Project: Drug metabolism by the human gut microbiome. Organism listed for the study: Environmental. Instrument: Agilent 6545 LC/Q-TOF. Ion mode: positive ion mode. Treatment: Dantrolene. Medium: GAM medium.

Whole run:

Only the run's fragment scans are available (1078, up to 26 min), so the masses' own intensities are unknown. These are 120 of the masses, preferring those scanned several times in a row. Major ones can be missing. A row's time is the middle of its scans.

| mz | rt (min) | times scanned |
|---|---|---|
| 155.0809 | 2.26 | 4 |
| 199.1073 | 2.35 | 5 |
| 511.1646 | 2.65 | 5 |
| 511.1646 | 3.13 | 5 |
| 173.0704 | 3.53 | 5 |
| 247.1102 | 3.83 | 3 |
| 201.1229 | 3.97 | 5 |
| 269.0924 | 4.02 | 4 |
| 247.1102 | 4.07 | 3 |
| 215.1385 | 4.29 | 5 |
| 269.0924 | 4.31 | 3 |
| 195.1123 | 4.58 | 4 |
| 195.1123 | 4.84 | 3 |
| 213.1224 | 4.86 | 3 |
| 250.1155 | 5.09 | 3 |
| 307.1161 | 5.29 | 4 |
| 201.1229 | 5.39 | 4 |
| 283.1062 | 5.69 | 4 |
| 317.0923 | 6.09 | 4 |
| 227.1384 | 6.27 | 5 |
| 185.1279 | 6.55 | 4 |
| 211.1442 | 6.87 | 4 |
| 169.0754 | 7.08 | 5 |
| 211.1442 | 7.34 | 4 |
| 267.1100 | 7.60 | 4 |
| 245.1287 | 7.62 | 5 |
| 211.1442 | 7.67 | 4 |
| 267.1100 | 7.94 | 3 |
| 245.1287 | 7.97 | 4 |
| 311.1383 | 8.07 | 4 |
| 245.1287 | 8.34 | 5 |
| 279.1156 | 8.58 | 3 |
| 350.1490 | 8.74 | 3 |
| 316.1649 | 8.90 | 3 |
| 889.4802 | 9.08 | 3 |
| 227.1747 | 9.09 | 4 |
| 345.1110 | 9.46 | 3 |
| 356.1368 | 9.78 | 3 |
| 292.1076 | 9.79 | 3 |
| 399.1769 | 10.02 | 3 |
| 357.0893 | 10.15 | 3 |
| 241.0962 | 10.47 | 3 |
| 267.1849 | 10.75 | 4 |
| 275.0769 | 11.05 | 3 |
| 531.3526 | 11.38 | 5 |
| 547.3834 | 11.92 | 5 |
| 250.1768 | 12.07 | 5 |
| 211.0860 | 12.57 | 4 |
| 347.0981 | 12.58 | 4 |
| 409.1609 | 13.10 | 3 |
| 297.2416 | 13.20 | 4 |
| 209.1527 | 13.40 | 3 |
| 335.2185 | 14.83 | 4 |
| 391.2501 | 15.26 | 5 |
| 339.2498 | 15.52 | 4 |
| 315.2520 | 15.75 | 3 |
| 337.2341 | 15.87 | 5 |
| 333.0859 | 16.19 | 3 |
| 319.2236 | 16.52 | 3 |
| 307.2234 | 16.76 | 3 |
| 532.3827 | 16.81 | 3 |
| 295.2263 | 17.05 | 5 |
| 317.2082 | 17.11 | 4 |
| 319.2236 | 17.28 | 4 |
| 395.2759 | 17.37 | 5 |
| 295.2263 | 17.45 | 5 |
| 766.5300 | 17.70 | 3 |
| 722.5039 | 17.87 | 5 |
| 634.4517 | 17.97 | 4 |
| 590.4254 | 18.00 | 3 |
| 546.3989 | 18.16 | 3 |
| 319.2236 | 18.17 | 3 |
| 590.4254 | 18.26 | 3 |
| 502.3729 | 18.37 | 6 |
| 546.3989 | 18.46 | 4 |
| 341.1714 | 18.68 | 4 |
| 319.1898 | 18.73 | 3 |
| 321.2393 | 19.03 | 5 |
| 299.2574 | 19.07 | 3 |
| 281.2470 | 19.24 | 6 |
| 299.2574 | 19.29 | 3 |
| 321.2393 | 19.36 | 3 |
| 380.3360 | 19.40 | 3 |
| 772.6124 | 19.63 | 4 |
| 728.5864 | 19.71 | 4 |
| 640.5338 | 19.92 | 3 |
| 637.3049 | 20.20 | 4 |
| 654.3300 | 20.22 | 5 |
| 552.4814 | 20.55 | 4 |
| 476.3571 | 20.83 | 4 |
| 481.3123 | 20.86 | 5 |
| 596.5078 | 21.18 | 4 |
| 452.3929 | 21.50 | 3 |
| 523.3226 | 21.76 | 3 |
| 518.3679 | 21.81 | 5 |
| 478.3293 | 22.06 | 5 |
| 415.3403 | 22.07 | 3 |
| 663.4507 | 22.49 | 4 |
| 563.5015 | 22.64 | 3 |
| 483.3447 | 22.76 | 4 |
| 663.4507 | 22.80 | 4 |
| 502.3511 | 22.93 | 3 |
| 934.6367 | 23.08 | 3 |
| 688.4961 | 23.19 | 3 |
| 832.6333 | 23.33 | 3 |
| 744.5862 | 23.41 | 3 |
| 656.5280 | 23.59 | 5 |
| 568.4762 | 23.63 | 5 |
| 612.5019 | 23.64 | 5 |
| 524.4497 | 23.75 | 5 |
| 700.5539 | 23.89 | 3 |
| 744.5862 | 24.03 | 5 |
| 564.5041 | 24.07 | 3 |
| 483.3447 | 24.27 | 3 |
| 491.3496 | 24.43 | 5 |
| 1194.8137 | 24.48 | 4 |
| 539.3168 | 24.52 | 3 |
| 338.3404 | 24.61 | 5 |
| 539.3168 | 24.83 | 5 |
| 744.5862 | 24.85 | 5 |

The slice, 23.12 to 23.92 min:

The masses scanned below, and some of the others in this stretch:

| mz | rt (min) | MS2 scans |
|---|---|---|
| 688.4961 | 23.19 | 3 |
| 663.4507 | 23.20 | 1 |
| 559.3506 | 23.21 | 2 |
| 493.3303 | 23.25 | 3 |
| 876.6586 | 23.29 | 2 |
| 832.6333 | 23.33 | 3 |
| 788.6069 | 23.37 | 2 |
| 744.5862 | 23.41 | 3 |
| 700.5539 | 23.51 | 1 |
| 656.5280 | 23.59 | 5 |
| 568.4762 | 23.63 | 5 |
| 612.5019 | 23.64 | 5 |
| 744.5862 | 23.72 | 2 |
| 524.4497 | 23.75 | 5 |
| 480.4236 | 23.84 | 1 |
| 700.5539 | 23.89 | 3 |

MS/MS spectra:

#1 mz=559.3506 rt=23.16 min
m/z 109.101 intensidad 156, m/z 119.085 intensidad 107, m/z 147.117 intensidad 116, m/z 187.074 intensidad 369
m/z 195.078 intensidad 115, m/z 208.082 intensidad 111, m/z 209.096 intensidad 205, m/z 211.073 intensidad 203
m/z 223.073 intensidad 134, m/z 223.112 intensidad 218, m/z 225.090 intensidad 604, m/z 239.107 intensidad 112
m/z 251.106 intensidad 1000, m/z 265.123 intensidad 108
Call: Ranked ion formulas (unconfirmed): C28H52N2O7P+ 0.09. By mass alone: 147.117 C11H15+, 119.085 C9H11+, 109.101 C8H13+.

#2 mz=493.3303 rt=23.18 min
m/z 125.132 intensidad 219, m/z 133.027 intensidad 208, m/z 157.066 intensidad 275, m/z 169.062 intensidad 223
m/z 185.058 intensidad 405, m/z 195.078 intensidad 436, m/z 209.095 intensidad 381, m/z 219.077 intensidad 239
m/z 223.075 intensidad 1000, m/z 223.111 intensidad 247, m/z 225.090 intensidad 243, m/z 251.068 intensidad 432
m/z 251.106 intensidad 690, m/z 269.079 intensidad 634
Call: Ranked ion formulas (unconfirmed): C24H49N2O6S+ 0.13. By mass alone: 125.132 C9H17+.

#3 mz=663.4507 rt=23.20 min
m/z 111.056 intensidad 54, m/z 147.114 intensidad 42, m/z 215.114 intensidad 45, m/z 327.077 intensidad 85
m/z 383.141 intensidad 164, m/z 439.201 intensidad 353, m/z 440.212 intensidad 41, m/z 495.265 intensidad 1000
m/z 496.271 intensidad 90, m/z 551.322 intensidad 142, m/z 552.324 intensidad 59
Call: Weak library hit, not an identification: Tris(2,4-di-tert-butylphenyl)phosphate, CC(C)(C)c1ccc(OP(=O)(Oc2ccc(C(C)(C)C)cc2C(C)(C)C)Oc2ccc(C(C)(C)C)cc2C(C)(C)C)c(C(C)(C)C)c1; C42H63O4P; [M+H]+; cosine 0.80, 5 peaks. By mass alone: 111.056 C5H7N2O+.

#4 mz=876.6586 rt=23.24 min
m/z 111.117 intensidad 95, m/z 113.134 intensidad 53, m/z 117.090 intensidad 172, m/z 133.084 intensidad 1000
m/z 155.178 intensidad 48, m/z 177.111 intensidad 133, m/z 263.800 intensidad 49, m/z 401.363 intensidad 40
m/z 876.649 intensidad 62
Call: C44H94NO15+; most likely C44H90O15 as [M+NH4]+. No structure assigned. Class: Organooxygen compounds.
Possible structures for C44H90O15 [M+NH4]+ (probability): CCCCCCCCCCCCCCCCOCCOCCOCCOCCOCCOCCOCCOCCOCCOCCOCCOCCOCCOCCO (0.48); something else (0.52)
Peaks: 111.117: C8H15+; 117.090: C6H13O2+; 133.084: C6H13O3+; 155.178: C11H23+; 177.111: C8H17O4+; 876.649: C44H94NO15+ precursor

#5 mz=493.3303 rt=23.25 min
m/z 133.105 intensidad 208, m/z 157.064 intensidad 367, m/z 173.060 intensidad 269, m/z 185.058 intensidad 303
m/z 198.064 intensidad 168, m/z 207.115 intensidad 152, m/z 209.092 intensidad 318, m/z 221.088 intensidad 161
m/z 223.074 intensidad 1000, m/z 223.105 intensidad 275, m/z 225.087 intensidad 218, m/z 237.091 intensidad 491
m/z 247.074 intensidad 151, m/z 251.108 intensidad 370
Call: Ranked ion formulas (unconfirmed): C24H49N2O6S+ 0.10.

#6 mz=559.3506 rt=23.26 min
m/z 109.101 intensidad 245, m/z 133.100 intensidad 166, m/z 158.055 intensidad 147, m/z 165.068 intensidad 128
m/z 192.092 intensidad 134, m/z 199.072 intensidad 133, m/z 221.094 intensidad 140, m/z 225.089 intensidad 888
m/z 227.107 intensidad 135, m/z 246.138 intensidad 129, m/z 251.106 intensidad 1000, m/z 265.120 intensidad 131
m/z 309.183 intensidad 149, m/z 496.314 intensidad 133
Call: Ranked ion formulas (unconfirmed): C28H52N2O7P+ 0.09. By mass alone: 133.100 C10H13+, 109.101 C8H13+.

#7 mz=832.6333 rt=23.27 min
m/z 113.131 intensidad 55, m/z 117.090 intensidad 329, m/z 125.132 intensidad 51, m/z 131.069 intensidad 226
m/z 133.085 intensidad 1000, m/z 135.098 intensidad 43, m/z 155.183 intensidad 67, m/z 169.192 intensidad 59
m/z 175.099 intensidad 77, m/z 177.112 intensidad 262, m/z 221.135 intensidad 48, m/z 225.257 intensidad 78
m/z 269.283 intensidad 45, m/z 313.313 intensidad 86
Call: Tentatively CCCCCCCCCCCCCCCCOCCOCCOCCOCCOCCOCCOCCOCCOCCOCCOCCOCCOCCO or a related isomer (C42H86O14, [M+NH4]+). Class: Organooxygen compounds.
Peaks: 113.131: C8H17+; 117.090: C6H13O2+; 125.132: C9H17+; 131.069: C6H11O3+; 133.085: C6H13O3+; 177.112: C8H17O4+; 225.257: C16H33+; 269.283: C18H37O+

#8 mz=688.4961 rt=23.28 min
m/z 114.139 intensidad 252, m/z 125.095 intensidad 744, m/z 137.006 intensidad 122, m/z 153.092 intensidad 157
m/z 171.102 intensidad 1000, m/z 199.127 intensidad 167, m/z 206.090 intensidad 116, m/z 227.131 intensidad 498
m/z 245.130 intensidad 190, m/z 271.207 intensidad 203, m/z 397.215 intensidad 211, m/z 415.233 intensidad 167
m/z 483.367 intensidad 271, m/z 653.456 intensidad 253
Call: Precursor loses H2O + NH3 to 653.456.

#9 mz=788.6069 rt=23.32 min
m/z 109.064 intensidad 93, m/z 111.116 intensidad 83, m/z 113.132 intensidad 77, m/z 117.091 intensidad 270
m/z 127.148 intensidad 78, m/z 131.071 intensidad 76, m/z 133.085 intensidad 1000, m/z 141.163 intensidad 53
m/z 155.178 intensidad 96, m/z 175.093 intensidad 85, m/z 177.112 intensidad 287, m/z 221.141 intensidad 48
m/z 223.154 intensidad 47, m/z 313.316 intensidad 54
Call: Tentatively CCCCCCCCCCCCCCCCOCCOCCOCCOCCOCCOCCOCCOCCOCCOCCOCCOCCO or a related isomer (C40H82O13, [M+NH4]+). Class: Organooxygen compounds.
Peaks: 109.064: C7H9O+; 111.116: C8H15+; 113.132: C8H17+; 117.091: C6H13O2+; 127.148: C9H19+; 133.085: C6H13O3+; 141.163: C10H21+; 155.178: C11H23+; 177.112: C8H17O4+; 223.154: C10H23O5+

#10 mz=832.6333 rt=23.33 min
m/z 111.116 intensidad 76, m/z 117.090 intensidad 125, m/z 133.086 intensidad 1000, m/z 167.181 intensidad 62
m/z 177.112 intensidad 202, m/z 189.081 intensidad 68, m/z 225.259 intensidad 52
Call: Tentatively CCCCCCCCCCCCCCCCOCCOCCOCCOCCOCCOCCOCCOCCOCCOCCOCCOCCOCCO or a related isomer (C42H86O14, [M+NH4]+). Class: Organooxygen compounds.
Peaks: 111.116: C8H15+; 117.090: C6H13O2+; 133.086: C6H13O3+; 177.112: C8H17O4+

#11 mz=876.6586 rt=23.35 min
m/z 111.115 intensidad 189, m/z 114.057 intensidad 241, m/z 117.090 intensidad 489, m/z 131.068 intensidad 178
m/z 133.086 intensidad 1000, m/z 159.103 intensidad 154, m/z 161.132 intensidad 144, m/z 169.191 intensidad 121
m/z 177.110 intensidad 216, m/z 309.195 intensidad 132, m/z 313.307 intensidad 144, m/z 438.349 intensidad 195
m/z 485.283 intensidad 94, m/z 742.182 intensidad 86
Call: C44H94NO15+; most likely C44H90O15 as [M+NH4]+. No structure assigned. A better scan would help confirm this.
Possible structures for C44H90O15 [M+NH4]+ (probability): CCCCCCCCCCCCCCCCOCCOCCOCCOCCOCCOCCOCCOCCOCCOCCOCCOCCOCCOCCO (0.35); something else (0.65)
Peaks: 111.115: C8H15+; 117.090: C6H13O2+; 131.068: C6H11O3+; 133.086: C6H13O3+; 161.132: C12H17+; 177.110: C8H17O4+; 313.307: C20H41O2+

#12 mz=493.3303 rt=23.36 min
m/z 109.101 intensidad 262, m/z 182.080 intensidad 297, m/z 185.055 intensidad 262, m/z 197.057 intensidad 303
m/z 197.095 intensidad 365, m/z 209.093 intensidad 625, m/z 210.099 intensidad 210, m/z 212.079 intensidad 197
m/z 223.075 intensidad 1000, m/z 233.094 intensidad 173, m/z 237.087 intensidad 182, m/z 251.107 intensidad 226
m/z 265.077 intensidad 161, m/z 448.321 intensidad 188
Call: Ranked ion formulas (unconfirmed): C24H49N2O6S+ 0.24. By mass alone: 109.101 C8H13+.

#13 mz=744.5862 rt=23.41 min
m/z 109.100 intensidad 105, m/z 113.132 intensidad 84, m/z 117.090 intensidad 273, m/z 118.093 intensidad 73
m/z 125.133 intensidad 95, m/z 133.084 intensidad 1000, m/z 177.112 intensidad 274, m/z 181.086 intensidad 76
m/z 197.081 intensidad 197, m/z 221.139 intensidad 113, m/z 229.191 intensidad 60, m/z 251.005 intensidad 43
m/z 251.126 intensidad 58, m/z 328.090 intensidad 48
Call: C42H83NO7P+; most likely C42H79O7P as [M+NH4]+. No structure assigned. A better scan would help confirm this.
Peaks: 109.100: C8H13+; 113.132: C8H17+; 117.090: C6H13O2+; 181.086: C10H13O3+; 197.081: C10H13O4+; 251.126: C14H19O4+

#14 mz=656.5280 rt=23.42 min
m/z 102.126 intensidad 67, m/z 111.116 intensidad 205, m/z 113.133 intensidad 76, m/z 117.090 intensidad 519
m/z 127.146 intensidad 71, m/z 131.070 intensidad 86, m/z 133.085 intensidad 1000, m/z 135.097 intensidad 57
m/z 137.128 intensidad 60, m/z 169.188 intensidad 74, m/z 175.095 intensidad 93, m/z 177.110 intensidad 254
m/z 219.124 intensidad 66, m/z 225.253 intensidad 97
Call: Tentatively CCCCCCCCCCCCCCCCOCCOCCOCCOCCOCCOCCOCCOCCOCCO or a related isomer (C34H70O10, [M+NH4]+).
Peaks: 111.116: C8H15+; 117.090: C6H13O2+; 127.146: C9H19+; 131.070: C6H11O3+; 175.095: C8H15O4+

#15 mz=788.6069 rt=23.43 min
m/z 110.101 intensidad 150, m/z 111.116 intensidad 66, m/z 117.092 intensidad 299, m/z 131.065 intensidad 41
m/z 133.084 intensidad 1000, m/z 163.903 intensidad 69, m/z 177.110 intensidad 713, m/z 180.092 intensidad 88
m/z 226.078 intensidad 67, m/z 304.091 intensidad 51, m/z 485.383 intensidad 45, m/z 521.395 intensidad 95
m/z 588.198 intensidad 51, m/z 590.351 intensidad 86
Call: Tentatively CCCCCCCCCCCCCCCCOCCOCCOCCOCCOCCOCCOCCOCCOCCOCCOCCOCCO or a related isomer (C40H82O13, [M+NH4]+). Class: Organooxygen compounds.
Peaks: 111.116: C8H15+; 133.084: C6H13O3+; 177.110: C8H17O4+

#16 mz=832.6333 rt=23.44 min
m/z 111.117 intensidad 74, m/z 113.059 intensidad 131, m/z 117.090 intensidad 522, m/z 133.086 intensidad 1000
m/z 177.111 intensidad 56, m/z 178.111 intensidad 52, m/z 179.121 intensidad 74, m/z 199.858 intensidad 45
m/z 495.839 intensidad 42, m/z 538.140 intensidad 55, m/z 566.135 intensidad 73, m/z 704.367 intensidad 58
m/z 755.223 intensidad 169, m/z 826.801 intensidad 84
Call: C42H90NO14+; most likely C42H86O14 as [M+NH4]+. No structure assigned. Class: Organooxygen compounds. A better scan would help confirm this.
Possible structures for C42H86O14 [M+NH4]+ (probability): CCCCCCCCCCCCCCCCOCCOCCOCCOCCOCCOCCOCCOCCOCCOCCOCCOCCOCCO (0.45); something else (0.55)
Peaks: 111.117: C8H15+; 113.059: C6H9O2+; 117.090: C6H13O2+; 133.086: C6H13O3+; 177.111: C8H17O4+

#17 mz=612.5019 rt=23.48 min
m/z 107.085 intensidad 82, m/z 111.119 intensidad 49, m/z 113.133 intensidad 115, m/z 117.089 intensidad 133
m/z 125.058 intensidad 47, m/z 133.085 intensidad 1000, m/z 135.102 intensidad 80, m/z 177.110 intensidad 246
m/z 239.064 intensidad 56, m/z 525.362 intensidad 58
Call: C32H70NO9+; most likely C32H66O9 as [M+NH4]+. No structure assigned. Class: Organooxygen compounds.
Possible structures for C32H66O9 [M+NH4]+ (probability): CCCCCCCCCCCCCCCCOCCOCCOCCOCCOCCOCCOCCOCCO (0.50); something else (0.50)
Peaks: 107.085: C8H11+; 113.133: C8H17+; 117.089: C6H13O2+; 125.058: C7H9O2+; 135.102: C6H15O3+

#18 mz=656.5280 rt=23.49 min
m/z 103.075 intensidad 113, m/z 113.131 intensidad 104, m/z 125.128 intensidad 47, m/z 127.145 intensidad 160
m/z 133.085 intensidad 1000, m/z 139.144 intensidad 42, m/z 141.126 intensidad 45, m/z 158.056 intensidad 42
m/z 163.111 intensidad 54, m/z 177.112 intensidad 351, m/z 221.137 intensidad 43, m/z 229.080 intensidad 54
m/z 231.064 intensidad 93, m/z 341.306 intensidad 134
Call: C34H74NO10+; most likely C34H70O10 as [M+NH4]+. No structure assigned. Class: Organooxygen compounds.
Possible structures for C34H70O10 [M+NH4]+ (probability): CCCCCCCCCCCCCCCCOCCOCCOCCOCCOCCOCCOCCOCCOCCO (0.44); something else (0.56)
Peaks: 103.075: C5H11O2+; 113.131: C8H17+; 141.126: C9H17O+; 163.111: C11H15O+

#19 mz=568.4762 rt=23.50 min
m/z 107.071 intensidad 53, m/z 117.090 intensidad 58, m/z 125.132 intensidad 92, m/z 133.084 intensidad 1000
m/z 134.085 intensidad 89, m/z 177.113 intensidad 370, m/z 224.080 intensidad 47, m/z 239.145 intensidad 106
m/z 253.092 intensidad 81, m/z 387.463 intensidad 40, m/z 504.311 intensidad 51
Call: Tentative composition C30H66NO8+.
Possible structures for C30H62O8 [M+NH4]+ (probability): CCCCCCCCCCCCCCCCOCCOCCOCCOCCOCCOCCOCCO (0.44); something else (0.56)
Peaks: 107.071: C4H11O3+; 117.090: C6H13O2+; 125.132: C9H17+

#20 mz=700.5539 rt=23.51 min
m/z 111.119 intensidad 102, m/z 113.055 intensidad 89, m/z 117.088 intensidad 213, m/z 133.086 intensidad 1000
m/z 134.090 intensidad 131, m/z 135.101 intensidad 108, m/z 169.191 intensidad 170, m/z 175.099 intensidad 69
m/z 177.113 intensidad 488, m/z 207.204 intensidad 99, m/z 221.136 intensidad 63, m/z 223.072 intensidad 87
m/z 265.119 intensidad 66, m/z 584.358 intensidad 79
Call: C36H78NO11+; most likely C36H74O11 as [M+NH4]+. No structure assigned. Class: Organooxygen compounds.
Possible structures for C36H74O11 [M+NH4]+ (probability): CCCCCCCCCCCCCCCCOCCOCCOCCOCCOCCOCCOCCOCCOCCOCCO (0.48); something else (0.52)
Peaks: 133.086: C6H13O3+; 135.101: C6H15O3+; 177.113: C8H17O4+; 221.136: C10H21O5+

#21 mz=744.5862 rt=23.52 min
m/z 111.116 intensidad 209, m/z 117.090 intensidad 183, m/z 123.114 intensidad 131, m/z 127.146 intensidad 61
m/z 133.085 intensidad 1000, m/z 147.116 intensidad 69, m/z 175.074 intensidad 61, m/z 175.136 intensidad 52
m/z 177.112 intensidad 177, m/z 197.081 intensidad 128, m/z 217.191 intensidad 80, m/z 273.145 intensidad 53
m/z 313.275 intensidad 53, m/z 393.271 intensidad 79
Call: Tentative composition C42H83NO7P+. A better scan would help confirm this.
Peaks: 111.116: C8H15+; 117.090: C6H13O2+; 127.146: C9H19+; 147.116: C11H15+; 175.074: C11H11O2+; 197.081: C10H13O4+; 273.145: C10H26O6P+

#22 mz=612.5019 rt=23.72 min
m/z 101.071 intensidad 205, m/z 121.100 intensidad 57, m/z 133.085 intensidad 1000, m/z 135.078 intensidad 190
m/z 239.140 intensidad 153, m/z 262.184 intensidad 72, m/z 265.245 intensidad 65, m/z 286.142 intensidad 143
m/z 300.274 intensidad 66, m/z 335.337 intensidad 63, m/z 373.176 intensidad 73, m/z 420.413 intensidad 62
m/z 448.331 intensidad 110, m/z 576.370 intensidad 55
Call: Tentative composition C32H70NO9+. A better scan would help confirm this.
Possible structures for C32H66O9 [M+NH4]+ (probability): CCCCCCCCCCCCCCCCOCCOCCOCCOCCOCCOCCOCCOCCO (0.30); something else (0.70)
Peaks: 121.100: C9H13+; 239.140: C17H19O+

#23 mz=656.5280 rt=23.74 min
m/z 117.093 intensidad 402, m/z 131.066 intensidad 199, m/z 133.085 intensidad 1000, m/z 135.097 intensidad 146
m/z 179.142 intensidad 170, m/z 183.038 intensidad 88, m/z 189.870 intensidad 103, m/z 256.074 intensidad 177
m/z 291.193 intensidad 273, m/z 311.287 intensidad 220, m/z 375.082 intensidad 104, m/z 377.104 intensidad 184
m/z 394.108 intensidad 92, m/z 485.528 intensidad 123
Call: Tentative composition C34H74NO10+.

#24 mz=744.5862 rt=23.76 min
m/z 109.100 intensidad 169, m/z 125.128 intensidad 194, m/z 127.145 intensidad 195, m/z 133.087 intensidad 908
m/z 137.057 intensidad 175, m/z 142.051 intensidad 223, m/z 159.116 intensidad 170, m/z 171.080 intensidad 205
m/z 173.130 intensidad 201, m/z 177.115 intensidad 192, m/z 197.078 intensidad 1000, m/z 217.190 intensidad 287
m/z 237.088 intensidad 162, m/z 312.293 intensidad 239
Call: Tentative composition C42H83NO7P+. A better scan would help confirm this.
Peaks: 109.100: C8H13+; 159.116: C12H15+; 171.080: C12H11O+; 173.130: C13H17+; 197.078: C10H13O4+

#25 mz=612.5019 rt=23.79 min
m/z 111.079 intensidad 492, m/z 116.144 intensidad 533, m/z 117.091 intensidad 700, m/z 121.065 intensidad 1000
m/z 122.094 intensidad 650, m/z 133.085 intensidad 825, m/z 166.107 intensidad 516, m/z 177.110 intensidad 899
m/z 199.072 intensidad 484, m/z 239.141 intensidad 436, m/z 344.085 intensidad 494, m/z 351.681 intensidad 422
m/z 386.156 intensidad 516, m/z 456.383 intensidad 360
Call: The ion is C32H70NO9+. A better scan would help confirm this.
Peaks: 111.079: C7H11O+; 117.091: C6H13O2+; 121.065: C8H9O+; 166.107: C6H16NO4+; 239.141: C17H19O+

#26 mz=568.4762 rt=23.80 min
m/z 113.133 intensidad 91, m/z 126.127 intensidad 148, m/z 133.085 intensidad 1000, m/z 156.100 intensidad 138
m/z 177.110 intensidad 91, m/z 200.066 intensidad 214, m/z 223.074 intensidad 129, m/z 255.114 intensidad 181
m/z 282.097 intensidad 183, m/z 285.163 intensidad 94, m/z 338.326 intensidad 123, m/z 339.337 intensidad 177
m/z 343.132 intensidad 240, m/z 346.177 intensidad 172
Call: Tentative composition C30H66NO8+. A better scan would help confirm this.

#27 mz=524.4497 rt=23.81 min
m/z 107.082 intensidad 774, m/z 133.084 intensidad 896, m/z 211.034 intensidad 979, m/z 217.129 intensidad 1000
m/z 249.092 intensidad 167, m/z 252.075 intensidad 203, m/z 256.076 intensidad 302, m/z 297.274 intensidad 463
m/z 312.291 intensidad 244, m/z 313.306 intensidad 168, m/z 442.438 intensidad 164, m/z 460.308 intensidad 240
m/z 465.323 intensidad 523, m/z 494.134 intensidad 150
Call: Tentative composition C28H62NO7+. A better scan would help confirm this.

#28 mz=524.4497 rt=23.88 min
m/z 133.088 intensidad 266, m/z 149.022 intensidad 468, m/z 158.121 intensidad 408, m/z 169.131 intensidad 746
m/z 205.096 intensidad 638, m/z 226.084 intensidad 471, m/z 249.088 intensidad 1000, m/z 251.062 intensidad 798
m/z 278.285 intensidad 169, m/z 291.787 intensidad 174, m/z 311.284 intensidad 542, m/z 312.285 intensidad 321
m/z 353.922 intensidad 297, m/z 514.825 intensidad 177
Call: Tentative composition C28H62NO7+. A better scan would help confirm this. Much of the strong signal is not assigned to this ion.

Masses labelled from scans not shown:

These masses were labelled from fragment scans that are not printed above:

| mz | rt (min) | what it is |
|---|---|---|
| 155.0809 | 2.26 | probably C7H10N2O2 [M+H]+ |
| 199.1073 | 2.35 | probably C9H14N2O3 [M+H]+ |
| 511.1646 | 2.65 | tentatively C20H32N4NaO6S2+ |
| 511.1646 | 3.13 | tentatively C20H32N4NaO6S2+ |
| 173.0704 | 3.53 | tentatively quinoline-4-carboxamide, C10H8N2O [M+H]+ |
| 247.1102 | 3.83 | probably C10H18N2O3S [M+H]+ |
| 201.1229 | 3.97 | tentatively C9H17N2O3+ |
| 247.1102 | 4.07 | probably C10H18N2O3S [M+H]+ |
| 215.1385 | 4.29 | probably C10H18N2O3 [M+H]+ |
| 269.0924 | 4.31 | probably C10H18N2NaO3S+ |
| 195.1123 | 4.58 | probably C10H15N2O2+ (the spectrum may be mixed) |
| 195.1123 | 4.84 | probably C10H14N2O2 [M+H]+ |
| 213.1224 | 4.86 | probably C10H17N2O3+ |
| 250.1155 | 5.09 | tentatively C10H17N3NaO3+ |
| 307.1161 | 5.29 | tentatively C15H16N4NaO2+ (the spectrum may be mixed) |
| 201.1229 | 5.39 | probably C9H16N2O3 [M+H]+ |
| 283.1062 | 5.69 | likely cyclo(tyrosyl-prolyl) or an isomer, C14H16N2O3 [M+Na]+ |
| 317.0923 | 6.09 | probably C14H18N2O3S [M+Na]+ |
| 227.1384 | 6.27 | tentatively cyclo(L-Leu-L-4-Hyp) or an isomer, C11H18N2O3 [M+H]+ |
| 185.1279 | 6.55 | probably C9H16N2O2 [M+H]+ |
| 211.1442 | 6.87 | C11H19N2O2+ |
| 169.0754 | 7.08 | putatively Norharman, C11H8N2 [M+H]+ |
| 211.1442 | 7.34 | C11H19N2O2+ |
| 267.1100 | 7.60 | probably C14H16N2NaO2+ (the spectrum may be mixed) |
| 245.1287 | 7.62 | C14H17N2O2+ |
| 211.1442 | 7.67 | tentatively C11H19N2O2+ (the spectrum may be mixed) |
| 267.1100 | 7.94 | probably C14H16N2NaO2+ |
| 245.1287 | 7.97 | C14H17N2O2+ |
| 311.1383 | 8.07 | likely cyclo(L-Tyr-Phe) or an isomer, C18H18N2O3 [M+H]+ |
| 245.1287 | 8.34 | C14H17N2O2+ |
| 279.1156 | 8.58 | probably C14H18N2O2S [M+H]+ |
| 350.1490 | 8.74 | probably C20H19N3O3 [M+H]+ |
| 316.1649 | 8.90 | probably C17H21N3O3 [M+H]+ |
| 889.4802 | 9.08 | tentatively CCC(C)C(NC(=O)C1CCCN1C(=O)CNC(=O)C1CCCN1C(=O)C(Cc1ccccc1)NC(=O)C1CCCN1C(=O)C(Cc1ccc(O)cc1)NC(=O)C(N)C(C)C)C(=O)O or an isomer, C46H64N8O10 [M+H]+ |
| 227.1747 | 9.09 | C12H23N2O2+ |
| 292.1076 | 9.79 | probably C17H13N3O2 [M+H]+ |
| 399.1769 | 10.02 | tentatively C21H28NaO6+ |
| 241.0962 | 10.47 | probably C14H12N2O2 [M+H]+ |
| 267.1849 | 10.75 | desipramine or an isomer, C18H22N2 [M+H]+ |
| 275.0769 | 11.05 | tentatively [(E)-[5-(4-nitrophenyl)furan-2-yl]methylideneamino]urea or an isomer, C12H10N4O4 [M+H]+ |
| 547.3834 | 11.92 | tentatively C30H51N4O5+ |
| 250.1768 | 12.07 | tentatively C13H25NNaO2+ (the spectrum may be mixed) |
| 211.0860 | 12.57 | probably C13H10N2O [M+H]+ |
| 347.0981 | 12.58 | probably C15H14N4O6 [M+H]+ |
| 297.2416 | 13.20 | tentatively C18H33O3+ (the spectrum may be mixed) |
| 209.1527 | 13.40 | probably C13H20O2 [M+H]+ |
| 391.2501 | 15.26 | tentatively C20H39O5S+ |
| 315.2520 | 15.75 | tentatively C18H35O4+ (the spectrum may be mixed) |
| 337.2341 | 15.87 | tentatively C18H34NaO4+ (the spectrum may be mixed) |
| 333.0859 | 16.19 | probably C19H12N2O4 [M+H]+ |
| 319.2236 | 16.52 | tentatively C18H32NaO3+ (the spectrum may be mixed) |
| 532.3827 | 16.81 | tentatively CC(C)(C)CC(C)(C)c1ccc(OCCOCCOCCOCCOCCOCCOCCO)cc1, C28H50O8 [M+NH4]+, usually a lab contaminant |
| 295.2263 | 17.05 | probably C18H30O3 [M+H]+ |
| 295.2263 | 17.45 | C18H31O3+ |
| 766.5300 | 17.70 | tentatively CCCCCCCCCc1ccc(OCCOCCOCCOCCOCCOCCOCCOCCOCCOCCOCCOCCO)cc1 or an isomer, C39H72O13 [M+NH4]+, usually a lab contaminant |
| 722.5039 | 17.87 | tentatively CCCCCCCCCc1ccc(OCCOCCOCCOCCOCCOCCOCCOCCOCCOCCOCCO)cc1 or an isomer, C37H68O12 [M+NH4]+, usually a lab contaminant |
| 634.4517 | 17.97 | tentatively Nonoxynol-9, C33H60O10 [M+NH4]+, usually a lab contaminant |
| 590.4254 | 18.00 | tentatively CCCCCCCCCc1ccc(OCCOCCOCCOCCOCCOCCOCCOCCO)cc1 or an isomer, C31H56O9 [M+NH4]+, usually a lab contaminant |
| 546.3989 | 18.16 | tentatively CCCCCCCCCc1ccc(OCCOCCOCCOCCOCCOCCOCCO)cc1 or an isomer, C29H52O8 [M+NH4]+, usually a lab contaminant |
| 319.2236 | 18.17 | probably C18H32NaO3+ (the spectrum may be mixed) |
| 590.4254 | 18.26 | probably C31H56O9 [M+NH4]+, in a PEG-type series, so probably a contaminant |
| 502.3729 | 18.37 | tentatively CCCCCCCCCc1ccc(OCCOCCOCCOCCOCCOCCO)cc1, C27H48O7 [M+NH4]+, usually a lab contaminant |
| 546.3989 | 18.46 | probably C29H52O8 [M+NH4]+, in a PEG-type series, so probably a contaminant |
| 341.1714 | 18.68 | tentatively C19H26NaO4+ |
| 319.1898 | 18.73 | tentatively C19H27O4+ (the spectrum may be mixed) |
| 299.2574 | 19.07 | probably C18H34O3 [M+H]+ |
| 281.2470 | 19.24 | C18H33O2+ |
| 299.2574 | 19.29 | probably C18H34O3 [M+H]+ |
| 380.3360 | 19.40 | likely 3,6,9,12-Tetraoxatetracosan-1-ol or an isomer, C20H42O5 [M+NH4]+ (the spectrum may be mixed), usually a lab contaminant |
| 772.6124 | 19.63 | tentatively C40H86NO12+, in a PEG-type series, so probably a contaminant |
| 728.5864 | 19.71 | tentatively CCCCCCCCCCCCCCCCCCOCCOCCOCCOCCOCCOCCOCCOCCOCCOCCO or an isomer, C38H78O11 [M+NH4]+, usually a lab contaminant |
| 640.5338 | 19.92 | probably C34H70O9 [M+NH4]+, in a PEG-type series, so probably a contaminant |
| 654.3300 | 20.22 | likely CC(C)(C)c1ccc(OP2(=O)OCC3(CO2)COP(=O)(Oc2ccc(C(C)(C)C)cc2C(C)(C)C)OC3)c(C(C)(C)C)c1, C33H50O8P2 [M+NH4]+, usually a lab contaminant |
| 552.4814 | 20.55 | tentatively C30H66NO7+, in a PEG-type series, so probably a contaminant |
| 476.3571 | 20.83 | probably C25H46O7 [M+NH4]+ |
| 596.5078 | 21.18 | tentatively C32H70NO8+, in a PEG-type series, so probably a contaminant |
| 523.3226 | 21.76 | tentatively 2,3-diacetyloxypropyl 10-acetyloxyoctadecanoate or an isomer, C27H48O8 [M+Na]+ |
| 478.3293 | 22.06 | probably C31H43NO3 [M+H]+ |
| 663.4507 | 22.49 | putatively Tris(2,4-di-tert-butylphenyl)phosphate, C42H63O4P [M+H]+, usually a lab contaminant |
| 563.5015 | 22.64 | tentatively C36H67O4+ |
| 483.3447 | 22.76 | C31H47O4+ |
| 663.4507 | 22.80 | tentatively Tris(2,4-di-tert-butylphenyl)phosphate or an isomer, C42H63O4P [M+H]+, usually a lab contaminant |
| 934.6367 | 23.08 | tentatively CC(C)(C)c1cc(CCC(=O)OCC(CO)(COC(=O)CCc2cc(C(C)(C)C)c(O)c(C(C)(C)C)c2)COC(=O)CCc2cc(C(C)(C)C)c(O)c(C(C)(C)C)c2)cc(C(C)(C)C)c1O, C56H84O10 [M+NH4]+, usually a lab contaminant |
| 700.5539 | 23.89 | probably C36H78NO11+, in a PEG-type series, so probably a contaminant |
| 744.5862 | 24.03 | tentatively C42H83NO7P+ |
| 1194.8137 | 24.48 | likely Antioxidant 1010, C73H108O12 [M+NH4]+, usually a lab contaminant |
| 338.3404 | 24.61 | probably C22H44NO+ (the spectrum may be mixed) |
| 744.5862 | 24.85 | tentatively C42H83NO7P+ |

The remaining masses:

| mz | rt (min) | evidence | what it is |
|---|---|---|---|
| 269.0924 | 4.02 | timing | probably [M+Na]+ of the molecule that gives 247.1102 (C10H18N2O3S) |
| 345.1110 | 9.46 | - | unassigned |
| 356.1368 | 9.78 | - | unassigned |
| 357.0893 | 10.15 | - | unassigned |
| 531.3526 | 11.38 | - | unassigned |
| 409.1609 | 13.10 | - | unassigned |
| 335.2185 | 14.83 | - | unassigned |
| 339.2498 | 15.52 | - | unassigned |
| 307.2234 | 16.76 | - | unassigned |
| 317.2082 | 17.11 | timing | probably [M+Na]+ of the molecule that gives 295.2263 (C18H30O3) |
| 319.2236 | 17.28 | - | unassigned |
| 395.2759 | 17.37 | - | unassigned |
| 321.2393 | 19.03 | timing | probably [M+Na]+ of the molecule that gives 299.2574 (C18H34O3) |
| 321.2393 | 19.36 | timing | probably [M+Na]+ of the molecule that gives 299.2574 (C18H34O3) |
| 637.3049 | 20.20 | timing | probably [M+H]+ of the molecule that gives 654.3300 (C33H50O8P2), usually a lab contaminant |
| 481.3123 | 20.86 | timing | probably [M+Na]+ of the molecule that gives 476.3571 (C25H46O7) |
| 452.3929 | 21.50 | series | probably an ethoxylated polymer, one of a series 44.026 Da apart in neutral mass |
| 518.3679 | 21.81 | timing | probably [M+NH4]+ of the molecule that gives 523.3226 (C27H48O8) |
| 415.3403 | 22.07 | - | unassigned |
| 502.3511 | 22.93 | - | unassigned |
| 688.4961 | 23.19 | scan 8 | unassigned |
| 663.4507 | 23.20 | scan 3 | unassigned |
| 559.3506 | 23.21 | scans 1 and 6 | unassigned |
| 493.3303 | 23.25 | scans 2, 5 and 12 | unassigned |
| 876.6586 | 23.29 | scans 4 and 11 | probably C44H90O15 [M+NH4]+ |
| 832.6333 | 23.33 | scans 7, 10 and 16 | tentatively CCCCCCCCCCCCCCCCOCCOCCOCCOCCOCCOCCOCCOCCOCCOCCOCCOCCOCCO or an isomer, C42H86O14 [M+NH4]+, usually a lab contaminant |
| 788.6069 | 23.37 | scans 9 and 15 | tentatively CCCCCCCCCCCCCCCCOCCOCCOCCOCCOCCOCCOCCOCCOCCOCCOCCOCCO or an isomer, C40H82O13 [M+NH4]+, usually a lab contaminant |
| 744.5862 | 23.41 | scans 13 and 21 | probably C42H79O7P [M+NH4]+ |
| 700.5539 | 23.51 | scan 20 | probably C36H74O11 [M+NH4]+, in a PEG-type series, so probably a contaminant |
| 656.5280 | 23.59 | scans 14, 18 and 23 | tentatively CCCCCCCCCCCCCCCCOCCOCCOCCOCCOCCOCCOCCOCCOCCO or an isomer, C34H70O10 [M+NH4]+, usually a lab contaminant |
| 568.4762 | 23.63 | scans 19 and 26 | tentatively C30H66NO8+, in a PEG-type series, so probably a contaminant |
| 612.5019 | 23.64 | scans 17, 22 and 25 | probably C32H66O9 [M+NH4]+, in a PEG-type series, so probably a contaminant |
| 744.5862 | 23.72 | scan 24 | tentatively C42H83NO7P+ |
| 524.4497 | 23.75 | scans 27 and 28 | tentatively C28H62NO7+, in a PEG-type series, so probably a contaminant |
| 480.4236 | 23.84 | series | probably an ethoxylated polymer, one of a series 44.026 Da apart in neutral mass |
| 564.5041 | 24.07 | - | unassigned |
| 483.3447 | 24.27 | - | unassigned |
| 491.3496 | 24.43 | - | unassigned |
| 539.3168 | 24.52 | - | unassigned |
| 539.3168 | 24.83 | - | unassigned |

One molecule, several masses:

- At 4.07 min, 2 masses probably come from one molecule, C10H18N2O3S: 247.1102 [M+H]+ and 269.0924 [M+Na]+.
- At 17.05 min, 2 masses probably come from one molecule, C18H30O3: 295.2263 [M+H]+ and 317.2082 [M+Na]+.
- At 19.07 min, 2 masses probably come from one molecule, C18H34O3: 299.2574 [M+H]+ and 321.2393 [M+Na]+.
- At 19.29 min, 2 masses probably come from one molecule, C18H34O3: 299.2574 [M+H]+ and 321.2393 [M+Na]+.
- At 20.22 min, 2 masses probably come from one molecule, likely CC(C)(C)c1ccc(OP2(=O)OCC3(CO2)COP(=O)(Oc2ccc(C(C)(C)C)cc2C(C)(C)C)OC3)c(C(C)(C)C)c1 (C33H50O8P2), usually a lab contaminant: 654.3300 [M+NH4]+ and 637.3049 [M+H]+.
- At 20.83 min, 2 masses probably come from one molecule, C25H46O7: 476.3571 [M+NH4]+ and 481.3123 [M+Na]+.
- At 21.76 min, 2 masses probably come from one molecule, tentatively 2,3-diacetyloxypropyl 10-acetyloxyoctadecanoate or an isomer (C27H48O8): 523.3226 [M+Na]+ and 518.3679 [M+NH4]+.